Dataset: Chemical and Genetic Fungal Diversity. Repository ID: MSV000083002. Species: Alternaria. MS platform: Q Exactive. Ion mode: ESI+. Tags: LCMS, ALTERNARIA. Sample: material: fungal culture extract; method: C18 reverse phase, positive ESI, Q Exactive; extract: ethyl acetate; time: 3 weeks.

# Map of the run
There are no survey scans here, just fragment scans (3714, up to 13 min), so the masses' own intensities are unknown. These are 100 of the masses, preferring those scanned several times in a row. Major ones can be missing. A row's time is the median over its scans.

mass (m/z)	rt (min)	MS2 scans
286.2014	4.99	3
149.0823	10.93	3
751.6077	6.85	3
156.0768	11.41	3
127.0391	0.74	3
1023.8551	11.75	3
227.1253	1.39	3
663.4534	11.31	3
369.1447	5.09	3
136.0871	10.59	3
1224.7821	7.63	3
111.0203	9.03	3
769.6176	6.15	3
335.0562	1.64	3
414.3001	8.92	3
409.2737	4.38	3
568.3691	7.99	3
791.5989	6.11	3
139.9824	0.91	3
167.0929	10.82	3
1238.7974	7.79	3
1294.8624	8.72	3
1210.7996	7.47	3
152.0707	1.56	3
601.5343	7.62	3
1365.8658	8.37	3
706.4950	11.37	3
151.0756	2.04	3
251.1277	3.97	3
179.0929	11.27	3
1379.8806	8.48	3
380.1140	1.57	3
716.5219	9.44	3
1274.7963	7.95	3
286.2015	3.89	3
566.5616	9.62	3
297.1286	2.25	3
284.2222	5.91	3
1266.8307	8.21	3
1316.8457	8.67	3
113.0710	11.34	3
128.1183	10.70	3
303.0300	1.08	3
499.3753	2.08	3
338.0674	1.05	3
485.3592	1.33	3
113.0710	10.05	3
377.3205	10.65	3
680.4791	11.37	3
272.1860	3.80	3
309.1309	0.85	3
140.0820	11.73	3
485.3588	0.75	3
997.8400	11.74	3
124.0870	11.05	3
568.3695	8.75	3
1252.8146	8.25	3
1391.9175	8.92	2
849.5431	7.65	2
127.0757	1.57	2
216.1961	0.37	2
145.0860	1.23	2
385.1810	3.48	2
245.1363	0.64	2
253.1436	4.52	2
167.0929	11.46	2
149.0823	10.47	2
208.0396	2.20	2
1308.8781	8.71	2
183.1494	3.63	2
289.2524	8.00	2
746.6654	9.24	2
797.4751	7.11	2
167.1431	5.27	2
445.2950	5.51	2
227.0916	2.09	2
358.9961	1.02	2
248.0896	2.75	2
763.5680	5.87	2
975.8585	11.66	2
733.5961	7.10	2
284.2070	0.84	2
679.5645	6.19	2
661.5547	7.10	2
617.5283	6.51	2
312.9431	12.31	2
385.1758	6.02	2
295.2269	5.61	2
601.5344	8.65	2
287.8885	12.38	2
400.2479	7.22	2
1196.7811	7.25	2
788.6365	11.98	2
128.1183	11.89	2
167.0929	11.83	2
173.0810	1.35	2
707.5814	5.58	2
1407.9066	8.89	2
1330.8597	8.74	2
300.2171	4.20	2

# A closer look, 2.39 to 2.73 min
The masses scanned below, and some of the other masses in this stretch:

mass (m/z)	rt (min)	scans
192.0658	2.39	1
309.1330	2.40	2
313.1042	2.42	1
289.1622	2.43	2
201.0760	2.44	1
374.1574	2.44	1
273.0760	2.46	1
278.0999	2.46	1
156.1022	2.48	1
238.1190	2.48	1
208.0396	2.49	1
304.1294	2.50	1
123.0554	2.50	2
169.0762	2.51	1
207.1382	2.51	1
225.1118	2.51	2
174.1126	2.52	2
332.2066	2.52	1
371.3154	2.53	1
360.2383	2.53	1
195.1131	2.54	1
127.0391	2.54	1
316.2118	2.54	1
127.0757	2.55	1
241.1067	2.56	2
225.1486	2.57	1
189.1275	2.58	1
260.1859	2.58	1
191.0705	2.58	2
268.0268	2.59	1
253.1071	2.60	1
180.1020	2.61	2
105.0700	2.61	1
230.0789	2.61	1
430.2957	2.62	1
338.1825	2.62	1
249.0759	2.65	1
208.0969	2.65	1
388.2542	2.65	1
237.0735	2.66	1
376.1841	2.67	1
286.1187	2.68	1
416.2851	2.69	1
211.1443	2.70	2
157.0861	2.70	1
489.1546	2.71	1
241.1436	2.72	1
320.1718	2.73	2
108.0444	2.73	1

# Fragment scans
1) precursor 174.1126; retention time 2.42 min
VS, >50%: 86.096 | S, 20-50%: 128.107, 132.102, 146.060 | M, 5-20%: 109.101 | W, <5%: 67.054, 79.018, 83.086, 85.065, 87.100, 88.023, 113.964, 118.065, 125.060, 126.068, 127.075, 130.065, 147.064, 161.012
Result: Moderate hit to N-acetyl-l-leucine, CC(=O)NC(CC(C)C)C(=O)O; C8H15NO3 as [M+H]+. The formula is firmer than the structure.
Fragment ions:
- m/z 132.102 C6H14NO2+
- m/z 128.107 C7H14NO+
- m/z 86.096 C5H12N+

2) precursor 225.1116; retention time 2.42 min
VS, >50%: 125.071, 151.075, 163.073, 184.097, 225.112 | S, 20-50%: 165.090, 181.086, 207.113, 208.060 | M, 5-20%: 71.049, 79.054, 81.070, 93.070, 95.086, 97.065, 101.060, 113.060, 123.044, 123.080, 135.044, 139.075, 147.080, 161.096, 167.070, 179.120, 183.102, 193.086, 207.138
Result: The ion is C12H17O4+. This scan alone may not settle the call.

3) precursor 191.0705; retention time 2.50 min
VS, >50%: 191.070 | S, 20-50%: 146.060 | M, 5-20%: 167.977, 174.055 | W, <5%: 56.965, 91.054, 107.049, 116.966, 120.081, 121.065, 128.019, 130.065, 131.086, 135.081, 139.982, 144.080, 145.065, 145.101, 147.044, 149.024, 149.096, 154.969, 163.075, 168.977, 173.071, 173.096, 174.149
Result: Best ion formula, uncertain: C11H11O3+. This scan alone may not settle the call.

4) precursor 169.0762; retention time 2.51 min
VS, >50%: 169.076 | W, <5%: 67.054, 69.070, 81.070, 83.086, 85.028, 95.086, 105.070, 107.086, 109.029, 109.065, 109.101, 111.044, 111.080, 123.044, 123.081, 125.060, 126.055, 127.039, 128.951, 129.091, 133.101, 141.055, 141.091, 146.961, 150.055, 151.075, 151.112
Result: Low-mass fragments fit 109.101 C8H13+, 107.086 C8H11+, 105.070 C8H9+, 95.086 C7H11+, 83.086 C6H11+, 81.070 C6H9+, 69.070 C5H9+, 67.054 C5H7+.

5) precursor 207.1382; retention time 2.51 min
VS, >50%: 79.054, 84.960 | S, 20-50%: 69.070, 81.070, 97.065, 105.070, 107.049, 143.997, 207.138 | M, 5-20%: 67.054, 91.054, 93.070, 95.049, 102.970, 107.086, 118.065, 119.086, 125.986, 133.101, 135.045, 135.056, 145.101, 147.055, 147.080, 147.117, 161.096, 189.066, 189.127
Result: The ion is C13H19O2+. May be an in-source fragment. (p = 0.99).
Fragment ions:
- m/z 207.138 C13H19O2+ precursor
- m/z 189.127 C13H17O+
- m/z 161.096 C11H13O+
- m/z 147.080 C10H11O+
- m/z 145.101 C11H13+
- m/z 135.045 C8H7O2+
- m/z 119.086 C9H11+
- m/z 107.086 C8H11+
- m/z 107.049 C7H7O+
- m/z 105.070 C8H9+
- m/z 97.065 C6H9O+
- m/z 95.049 C6H7O+
- m/z 93.070 C7H9+
- m/z 91.054 C7H7+
- m/z 81.070 C6H9+
- m/z 79.054 C6H7+
- m/z 69.070 C5H9+
- m/z 67.054 C5H7+

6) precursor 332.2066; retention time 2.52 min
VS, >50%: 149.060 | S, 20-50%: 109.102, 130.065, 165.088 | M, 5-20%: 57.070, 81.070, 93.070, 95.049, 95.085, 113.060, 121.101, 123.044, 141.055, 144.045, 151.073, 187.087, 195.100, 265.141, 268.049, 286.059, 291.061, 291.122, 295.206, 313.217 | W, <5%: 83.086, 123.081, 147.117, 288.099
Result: Best ion formula, uncertain: C16H30NO6+. (p = 0.60).
Fragment ions:
- m/z 149.060 C9H9O2+
- m/z 144.045 C9H6NO+
- m/z 141.055 C7H9O3+
- m/z 130.065 C9H8N+
- m/z 123.081 C8H11O+
- m/z 123.044 C7H7O2+
- m/z 113.060 C6H9O2+
- m/z 109.102 C8H13+
- m/z 95.085 C7H11+
- m/z 95.049 C6H7O+
- m/z 93.070 C7H9+
- m/z 83.086 C6H11+
- m/z 81.070 C6H9+
- m/z 57.070 C4H9+

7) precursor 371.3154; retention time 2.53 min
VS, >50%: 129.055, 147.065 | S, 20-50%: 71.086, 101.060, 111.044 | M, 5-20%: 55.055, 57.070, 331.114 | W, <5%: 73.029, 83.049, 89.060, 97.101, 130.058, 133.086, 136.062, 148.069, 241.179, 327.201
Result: Level 2: Di(2-ethylhexyl) adipate | C22H42O4 | [M+H]+ | CCCCC(CC)COC(=O)CCCCC(=O)OCC(CC)CCCC. Compound class: Lipids and lipid-like molecules / Fatty Acyls.
Fragment ions:
- m/z 241.179 C14H25O3+ from *C(=O)CCCCC(=O)OCC(CC)CCCC
- m/z 147.065 C6H11O4+
- m/z 129.055 C6H9O3+
- m/z 111.044 C6H7O2+
- m/z 101.060 C5H9O2+
- m/z 71.086 C5H11+
- m/z 57.070 C4H9+ from *CCCC
- m/z 55.055 C4H7+

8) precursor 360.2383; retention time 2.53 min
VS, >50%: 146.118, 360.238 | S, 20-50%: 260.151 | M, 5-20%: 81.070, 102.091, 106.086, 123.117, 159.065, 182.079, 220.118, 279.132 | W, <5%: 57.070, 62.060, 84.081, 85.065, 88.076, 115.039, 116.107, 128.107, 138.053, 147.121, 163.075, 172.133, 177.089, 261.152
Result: Ion C18H34NO6+, likely [M+H]+ of C18H33NO6; structure open. (p = 0.97). Class: Fatty Acyls.
Ranked candidates for C18H33NO6 [M+H]+:
- COC(=O)CCC(=O)OCCOCCN1C(C)(C)CC(O)CC1(C)C (in silico) 13%
- COC(=O)CCC(=O)OC1CC(C)(C)N(OCC(C)(C)O)C(C)(C)C1 7%
- other 80%
Fragment ions:
- m/z 360.238 C18H34NO6+ precursor
- m/z 220.118 C9H18NO5+
- m/z 172.133 C9H18NO2+
- m/z 159.065 C7H11O4+
- m/z 146.118 C7H16NO2+
- m/z 116.107 C6H14NO+
- m/z 115.039 C5H7O3+
- m/z 106.086 C4H12NO2+
- m/z 102.091 C5H12NO+
- m/z 84.081 C5H10N+
- m/z 81.070 C6H9+
- m/z 62.060 C2H8NO+

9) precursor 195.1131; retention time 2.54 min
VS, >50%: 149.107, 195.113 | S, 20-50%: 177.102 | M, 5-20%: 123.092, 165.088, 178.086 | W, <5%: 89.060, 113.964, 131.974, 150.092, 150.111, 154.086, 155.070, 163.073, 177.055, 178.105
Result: The ion is C10H15N2O2+. (p = 0.99).
Ranked candidates for C10H14N2O2 [M+H]+:
- 3-ethyl-4-(1H-imidazol-5-ylmethyl)oxolan-2-one, CCC1C(=O)OCC1Cc1cnc[nH]1 11%
- Laccarin, CC(O)=C1C(O)=NC2C1=NCCC2C 7%
- 3-(4,5,6,7-tetrahydro-1H-benzimidazol-2-yl)propanoic acid, O=C(O)CCc1nc2c([nH]1)CCCC2 4%
- other 78%
Fragment ions:
- m/z 195.113 C10H15N2O2+ precursor
- m/z 178.086 C10H12NO2+
- m/z 177.102 C10H13N2O+
- m/z 149.107 C9H13N2+
- m/z 123.092 C7H11N2+

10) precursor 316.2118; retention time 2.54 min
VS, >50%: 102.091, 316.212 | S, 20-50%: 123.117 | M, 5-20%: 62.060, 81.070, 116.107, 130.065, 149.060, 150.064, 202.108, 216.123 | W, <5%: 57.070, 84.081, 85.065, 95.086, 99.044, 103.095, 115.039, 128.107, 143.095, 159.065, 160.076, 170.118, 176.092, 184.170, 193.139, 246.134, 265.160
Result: Tentatively COC(=O)CCC(=O)OCCN1C(C)(C)CC(O)CC1(C)C or a related isomer (C16H29NO5, [M+H]+). (p = 0.52).
Ranked candidates for C16H29NO5 [M+H]+:
- COC(=O)CCC(=O)OCCN1C(C)(C)CC(O)CC1(C)C 20%
- C=C(CC(=O)OC)OOCCN1C(C)(C)CC(O)CC1(C)C 6%
- COC(=O)CCC(=O)OCCN1C(C)(C)CCC(O)C1(C)C 5%
- COC(=O)CCC(=O)OC1CC(C)(C)N(CCO)C(C)(C)C1 (in silico) 3%
- other 66%
Fragment ions:
- m/z 316.212 C16H30NO5+ precursor
- m/z 216.123 C10H18NO4+
- m/z 202.108 C9H16NO4+
- m/z 176.092 C7H14NO4+
- m/z 160.076 C10H10NO+
- m/z 149.060 C9H9O2+
- m/z 130.065 C9H8N+
- m/z 116.107 C6H14NO+
- m/z 102.091 C5H12NO+
- m/z 84.081 C5H10N+
- m/z 81.070 C6H9+
- m/z 62.060 C2H8NO+

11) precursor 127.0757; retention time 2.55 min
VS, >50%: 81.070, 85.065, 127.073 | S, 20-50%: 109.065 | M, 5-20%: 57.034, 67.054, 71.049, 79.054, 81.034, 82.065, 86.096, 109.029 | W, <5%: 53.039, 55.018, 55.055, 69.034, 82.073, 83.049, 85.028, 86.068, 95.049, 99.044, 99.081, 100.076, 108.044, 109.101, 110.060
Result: The ion is C7H11O2+. (p = 1.00).
Fragment ions:
- m/z 109.065 C7H9O+
- m/z 85.065 C5H9O+
- m/z 85.028 C4H5O2+
- m/z 81.070 C6H9+
- m/z 81.034 C5H5O+
- m/z 79.054 C6H7+
- m/z 71.049 C4H7O+
- m/z 67.054 C5H7+
- m/z 57.034 C3H5O+

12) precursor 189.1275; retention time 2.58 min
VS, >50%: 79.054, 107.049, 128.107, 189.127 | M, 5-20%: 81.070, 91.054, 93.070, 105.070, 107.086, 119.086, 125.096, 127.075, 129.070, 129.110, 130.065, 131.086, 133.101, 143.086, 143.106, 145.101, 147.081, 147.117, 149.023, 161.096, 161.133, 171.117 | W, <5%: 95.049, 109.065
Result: The ion is C13H17O+. (p = 1.00).
Fragment ions:
- m/z 189.127 C13H17O+ precursor
- m/z 171.117 C13H15+
- m/z 161.133 C12H17+
- m/z 161.096 C11H13O+
- m/z 147.081 C10H11O+
- m/z 145.101 C11H13+
- m/z 143.086 C11H11+
- m/z 131.086 C10H11+
- m/z 129.070 C10H9+
- m/z 125.096 C8H13O+
- m/z 119.086 C9H11+
- m/z 109.065 C7H9O+
- m/z 107.086 C8H11+
- m/z 107.049 C7H7O+
- m/z 105.070 C8H9+
- m/z 95.049 C6H7O+
- m/z 93.070 C7H9+
- m/z 91.054 C7H7+
- m/z 81.070 C6H9+
- m/z 79.054 C6H7+

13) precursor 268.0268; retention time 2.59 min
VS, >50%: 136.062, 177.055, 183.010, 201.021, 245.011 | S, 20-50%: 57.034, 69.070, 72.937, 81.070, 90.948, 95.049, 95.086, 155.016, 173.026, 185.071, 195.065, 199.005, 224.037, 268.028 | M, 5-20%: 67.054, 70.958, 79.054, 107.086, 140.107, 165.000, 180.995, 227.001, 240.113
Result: Likely iron adduct ion: FeC10H14NO4+. (p = 0.81)

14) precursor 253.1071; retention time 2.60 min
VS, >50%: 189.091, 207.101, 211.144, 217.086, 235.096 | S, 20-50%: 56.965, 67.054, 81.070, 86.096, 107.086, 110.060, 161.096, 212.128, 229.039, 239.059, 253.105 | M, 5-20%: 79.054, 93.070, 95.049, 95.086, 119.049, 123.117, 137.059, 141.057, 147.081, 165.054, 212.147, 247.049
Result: Neutral losses: H2O to 235.096, 2 H2O to 217.086, CH2O2 to 207.101, CH2O2 + H2O to 189.091. Low-mass fragments fit 110.060 C6H8NO+, 107.086 C8H11+, 95.086 C7H11+, 95.049 C6H7O+, 93.070 C7H9+, 86.096 C5H12N+, 81.070 C6H9+, 79.054 C6H7+, 67.054 C5H7+. Possible markers: 86.096 (leucine or isoleucine immonium).

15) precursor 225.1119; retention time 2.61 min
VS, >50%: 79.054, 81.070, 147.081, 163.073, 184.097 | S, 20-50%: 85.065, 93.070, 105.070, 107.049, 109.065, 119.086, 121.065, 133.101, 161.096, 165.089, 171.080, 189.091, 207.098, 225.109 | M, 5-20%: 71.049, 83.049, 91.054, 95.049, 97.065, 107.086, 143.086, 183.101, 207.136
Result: Ion C12H17O4+, likely [M+H]+ of C12H16O4; structure open. (p = 0.82).
Fragment ions:
- m/z 189.091 C12H13O2+
- m/z 183.101 C10H15O3+
- m/z 171.080 C12H11O+
- m/z 161.096 C11H13O+
- m/z 147.081 C10H11O+
- m/z 143.086 C11H11+
- m/z 121.065 C8H9O+
- m/z 119.086 C9H11+
- m/z 109.065 C7H9O+
- m/z 107.086 C8H11+
- m/z 107.049 C7H7O+
- m/z 105.070 C8H9+
- m/z 97.065 C6H9O+
- m/z 95.049 C6H7O+
- m/z 93.070 C7H9+
- m/z 91.054 C7H7+
- m/z 85.065 C5H9O+
- m/z 83.049 C5H7O+
- m/z 81.070 C6H9+
- m/z 79.054 C6H7+
- m/z 71.049 C4H7O+

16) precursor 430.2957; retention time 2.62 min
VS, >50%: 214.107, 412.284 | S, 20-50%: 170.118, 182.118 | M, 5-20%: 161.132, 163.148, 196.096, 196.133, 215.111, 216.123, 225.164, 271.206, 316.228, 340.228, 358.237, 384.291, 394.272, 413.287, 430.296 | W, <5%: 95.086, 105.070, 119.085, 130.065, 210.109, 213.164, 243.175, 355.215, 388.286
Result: [M+H]+ of C26H39NO4; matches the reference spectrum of CCC(C)c1c(O)c(C(=O)C2C3C(C)CC(C)CC3C=CC2C2(C)OC2C)c(O)n1C.
Fragment ions:
- m/z 430.296 C26H40NO4+ precursor
- m/z 412.284 C26H38NO3+
- m/z 388.286 C24H38NO3+
- m/z 384.291 C25H38NO2+
- m/z 358.237 C22H32NO3+ from *C1C=CC2CC(C)CC(C)C2C1C(=O)c1c(O)c(C(C)CC)n(C)c1O
- m/z 340.228 C22H30NO2+
- m/z 316.228 C20H30NO2+
- m/z 243.175 C17H23O+
- m/z 225.164 C17H21+
- m/z 214.107 C10H16NO4+
- m/z 213.164 C16H21+
- m/z 196.133 C11H18NO2+
- m/z 196.096 C10H14NO3+ from *C(=O)c1c(O)c(C(C)CC)n(C)c1O
- m/z 182.118 C10H16NO2+
- m/z 170.118 C9H16NO2+ from *c1c(O)c(C(C)CC)n(C)c1O
- m/z 163.148 C12H19+
- m/z 161.132 C12H17+
- m/z 119.085 C9H11+
- m/z 105.070 C8H9+
- m/z 95.086 C7H11+

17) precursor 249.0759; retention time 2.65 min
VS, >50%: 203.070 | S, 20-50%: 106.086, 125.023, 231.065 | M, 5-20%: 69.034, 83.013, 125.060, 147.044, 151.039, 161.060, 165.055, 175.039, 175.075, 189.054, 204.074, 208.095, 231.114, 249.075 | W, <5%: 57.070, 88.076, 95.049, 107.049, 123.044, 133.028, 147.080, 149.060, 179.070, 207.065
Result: Ion C13H13O5+, likely [M+H]+ of C13H12O5; structure open. (p = 0.94).
Fragment ions:
- m/z 249.075 C13H13O5+ precursor
- m/z 231.065 C13H11O4+
- m/z 203.070 C12H11O3+
- m/z 189.054 C11H9O3+
- m/z 179.070 C10H11O3+
- m/z 175.075 C11H11O2+
- m/z 175.039 C10H7O3+
- m/z 165.055 C9H9O3+
- m/z 161.060 C10H9O2+
- m/z 151.039 C8H7O3+
- m/z 147.044 C9H7O2+
- m/z 133.028 C8H5O2+
- m/z 125.060 C7H9O2+
- m/z 125.023 C6H5O3+
- m/z 83.013 C4H3O2+
- m/z 69.034 C4H5O+

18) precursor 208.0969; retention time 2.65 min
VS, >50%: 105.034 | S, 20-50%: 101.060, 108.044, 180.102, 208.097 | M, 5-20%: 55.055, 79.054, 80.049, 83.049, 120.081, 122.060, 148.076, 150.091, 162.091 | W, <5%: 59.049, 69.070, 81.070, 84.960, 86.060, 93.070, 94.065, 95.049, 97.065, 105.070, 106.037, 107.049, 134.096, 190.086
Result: The ion is C11H14NO3+. (p = 0.97).
Fragment ions:
- m/z 208.097 C11H14NO3+ precursor
- m/z 180.102 C10H14NO2+
- m/z 162.091 C10H12NO+
- m/z 150.091 C9H12NO+
- m/z 148.076 C9H10NO+
- m/z 122.060 C7H8NO+
- m/z 120.081 C8H10N+
- m/z 108.044 C6H6NO+
- m/z 105.034 C7H5O+
- m/z 101.060 C5H9O2+
- m/z 97.065 C6H9O+
- m/z 86.060 C4H8NO+
- m/z 83.049 C5H7O+
- m/z 81.070 C6H9+
- m/z 80.049 C5H6N+
- m/z 79.054 C6H7+
- m/z 55.055 C4H7+

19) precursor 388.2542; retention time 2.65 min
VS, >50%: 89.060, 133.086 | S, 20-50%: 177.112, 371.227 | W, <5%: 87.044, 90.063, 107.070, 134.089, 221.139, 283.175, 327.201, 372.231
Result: C16H34O9, seen as [M+NH4]+; assigned to Octaethylene glycol, OCCOCCOCCOCCOCCOCCOCCOCCO. (p = 0.91). Class: Organooxygen compounds.
Ranked candidates for C16H34O9 [M+NH4]+:
- Octaethylene glycol, OCCOCCOCCOCCOCCOCCOCCOCCO 91%
- other 9%
Fragment ions:
- m/z 371.227 C16H35O9+
- m/z 177.112 C8H17O4+ from *CCOCCOCCOCCO
- m/z 89.060 C4H9O2+ from *CCOCCO

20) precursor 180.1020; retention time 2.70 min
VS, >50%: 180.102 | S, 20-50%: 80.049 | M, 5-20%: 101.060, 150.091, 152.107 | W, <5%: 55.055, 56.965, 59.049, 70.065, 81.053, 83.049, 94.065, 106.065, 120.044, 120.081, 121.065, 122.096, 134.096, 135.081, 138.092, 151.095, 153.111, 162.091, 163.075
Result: The ion is C10H14NO2+. (p = 0.99).
Fragment ions:
- m/z 180.102 C10H14NO2+ precursor
- m/z 162.091 C10H12NO+
- m/z 152.107 C9H14NO+
- m/z 150.091 C9H12NO+
- m/z 134.096 C9H12N+
- m/z 121.065 C8H9O+
- m/z 120.081 C8H10N+
- m/z 106.065 C7H8N+
- m/z 101.060 C5H9O2+
- m/z 94.065 C6H8N+
- m/z 83.049 C5H7O+
- m/z 80.049 C5H6N+
- m/z 55.055 C4H7+

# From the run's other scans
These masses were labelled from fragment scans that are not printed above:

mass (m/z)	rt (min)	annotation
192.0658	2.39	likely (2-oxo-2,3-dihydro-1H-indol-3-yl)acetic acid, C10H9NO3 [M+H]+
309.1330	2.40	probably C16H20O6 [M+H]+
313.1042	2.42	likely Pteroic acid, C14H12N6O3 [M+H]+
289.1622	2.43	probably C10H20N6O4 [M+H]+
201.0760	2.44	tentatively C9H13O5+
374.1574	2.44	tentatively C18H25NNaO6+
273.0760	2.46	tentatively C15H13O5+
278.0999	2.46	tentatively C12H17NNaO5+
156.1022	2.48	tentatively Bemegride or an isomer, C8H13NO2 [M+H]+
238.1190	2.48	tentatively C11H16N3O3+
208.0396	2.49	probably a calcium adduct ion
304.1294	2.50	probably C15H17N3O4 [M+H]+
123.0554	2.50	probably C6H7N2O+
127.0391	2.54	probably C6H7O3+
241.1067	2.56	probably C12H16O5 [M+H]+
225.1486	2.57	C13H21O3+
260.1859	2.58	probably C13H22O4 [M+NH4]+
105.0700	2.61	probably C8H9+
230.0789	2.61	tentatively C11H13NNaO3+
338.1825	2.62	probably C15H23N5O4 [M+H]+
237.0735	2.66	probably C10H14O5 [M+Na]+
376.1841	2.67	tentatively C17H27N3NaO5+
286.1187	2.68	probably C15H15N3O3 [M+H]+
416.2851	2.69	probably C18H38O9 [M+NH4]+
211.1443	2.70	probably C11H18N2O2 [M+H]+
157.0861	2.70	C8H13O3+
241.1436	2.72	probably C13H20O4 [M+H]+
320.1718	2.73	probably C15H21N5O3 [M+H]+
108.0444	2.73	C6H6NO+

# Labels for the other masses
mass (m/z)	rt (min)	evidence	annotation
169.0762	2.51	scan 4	not assigned
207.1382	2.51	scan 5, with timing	probably [M+H-2H2O]+ of the molecule that gives 260.1859 (C13H22O4)
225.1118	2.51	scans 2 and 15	probably C12H16O4 [M+H]+
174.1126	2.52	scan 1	tentatively N-acetyl-l-leucine or an isomer, C8H15NO3 [M+H]+
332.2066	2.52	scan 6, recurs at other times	tentatively C16H30NO6+ (perhaps background, or a peak's tail)
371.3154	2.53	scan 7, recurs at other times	putatively Di(2-ethylhexyl) adipate, C22H42O4 [M+H]+, usually a lab contaminant (perhaps background, or a peak's tail)
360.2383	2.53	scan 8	probably C18H33NO6 [M+H]+
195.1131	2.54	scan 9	C10H15N2O2+
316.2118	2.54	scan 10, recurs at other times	tentatively COC(=O)CCC(=O)OCCN1C(C)(C)CC(O)CC1(C)C or an isomer, C16H29NO5 [M+H]+, usually a lab contaminant (perhaps background, or a peak's tail)
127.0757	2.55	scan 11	C7H11O2+
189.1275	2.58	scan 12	C13H17O+
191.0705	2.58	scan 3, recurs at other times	tentatively C11H11O3+ (perhaps background, or a peak's tail)
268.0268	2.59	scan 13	probably an iron adduct ion
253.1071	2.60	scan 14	not assigned
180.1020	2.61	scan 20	C10H14NO2+
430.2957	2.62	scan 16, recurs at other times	putatively CCC(C)c1c(O)c(C(=O)C2C3C(C)CC(C)CC3C=CC2C2(C)OC2C)c(O)n1C, C26H39NO4 [M+H]+ (perhaps background, or a peak's tail)
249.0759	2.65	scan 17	probably C13H12O5 [M+H]+
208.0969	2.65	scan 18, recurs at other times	C11H14NO3+ (perhaps background, or a peak's tail)
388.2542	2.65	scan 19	Octaethylene glycol, C16H34O9 [M+NH4]+, usually a lab contaminant
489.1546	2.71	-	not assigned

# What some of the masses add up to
- At 2.58 min, 2 masses probably come from one molecule, C13H22O4: 260.1859 [M+NH4]+ and 207.1382 [M+H-2H2O]+.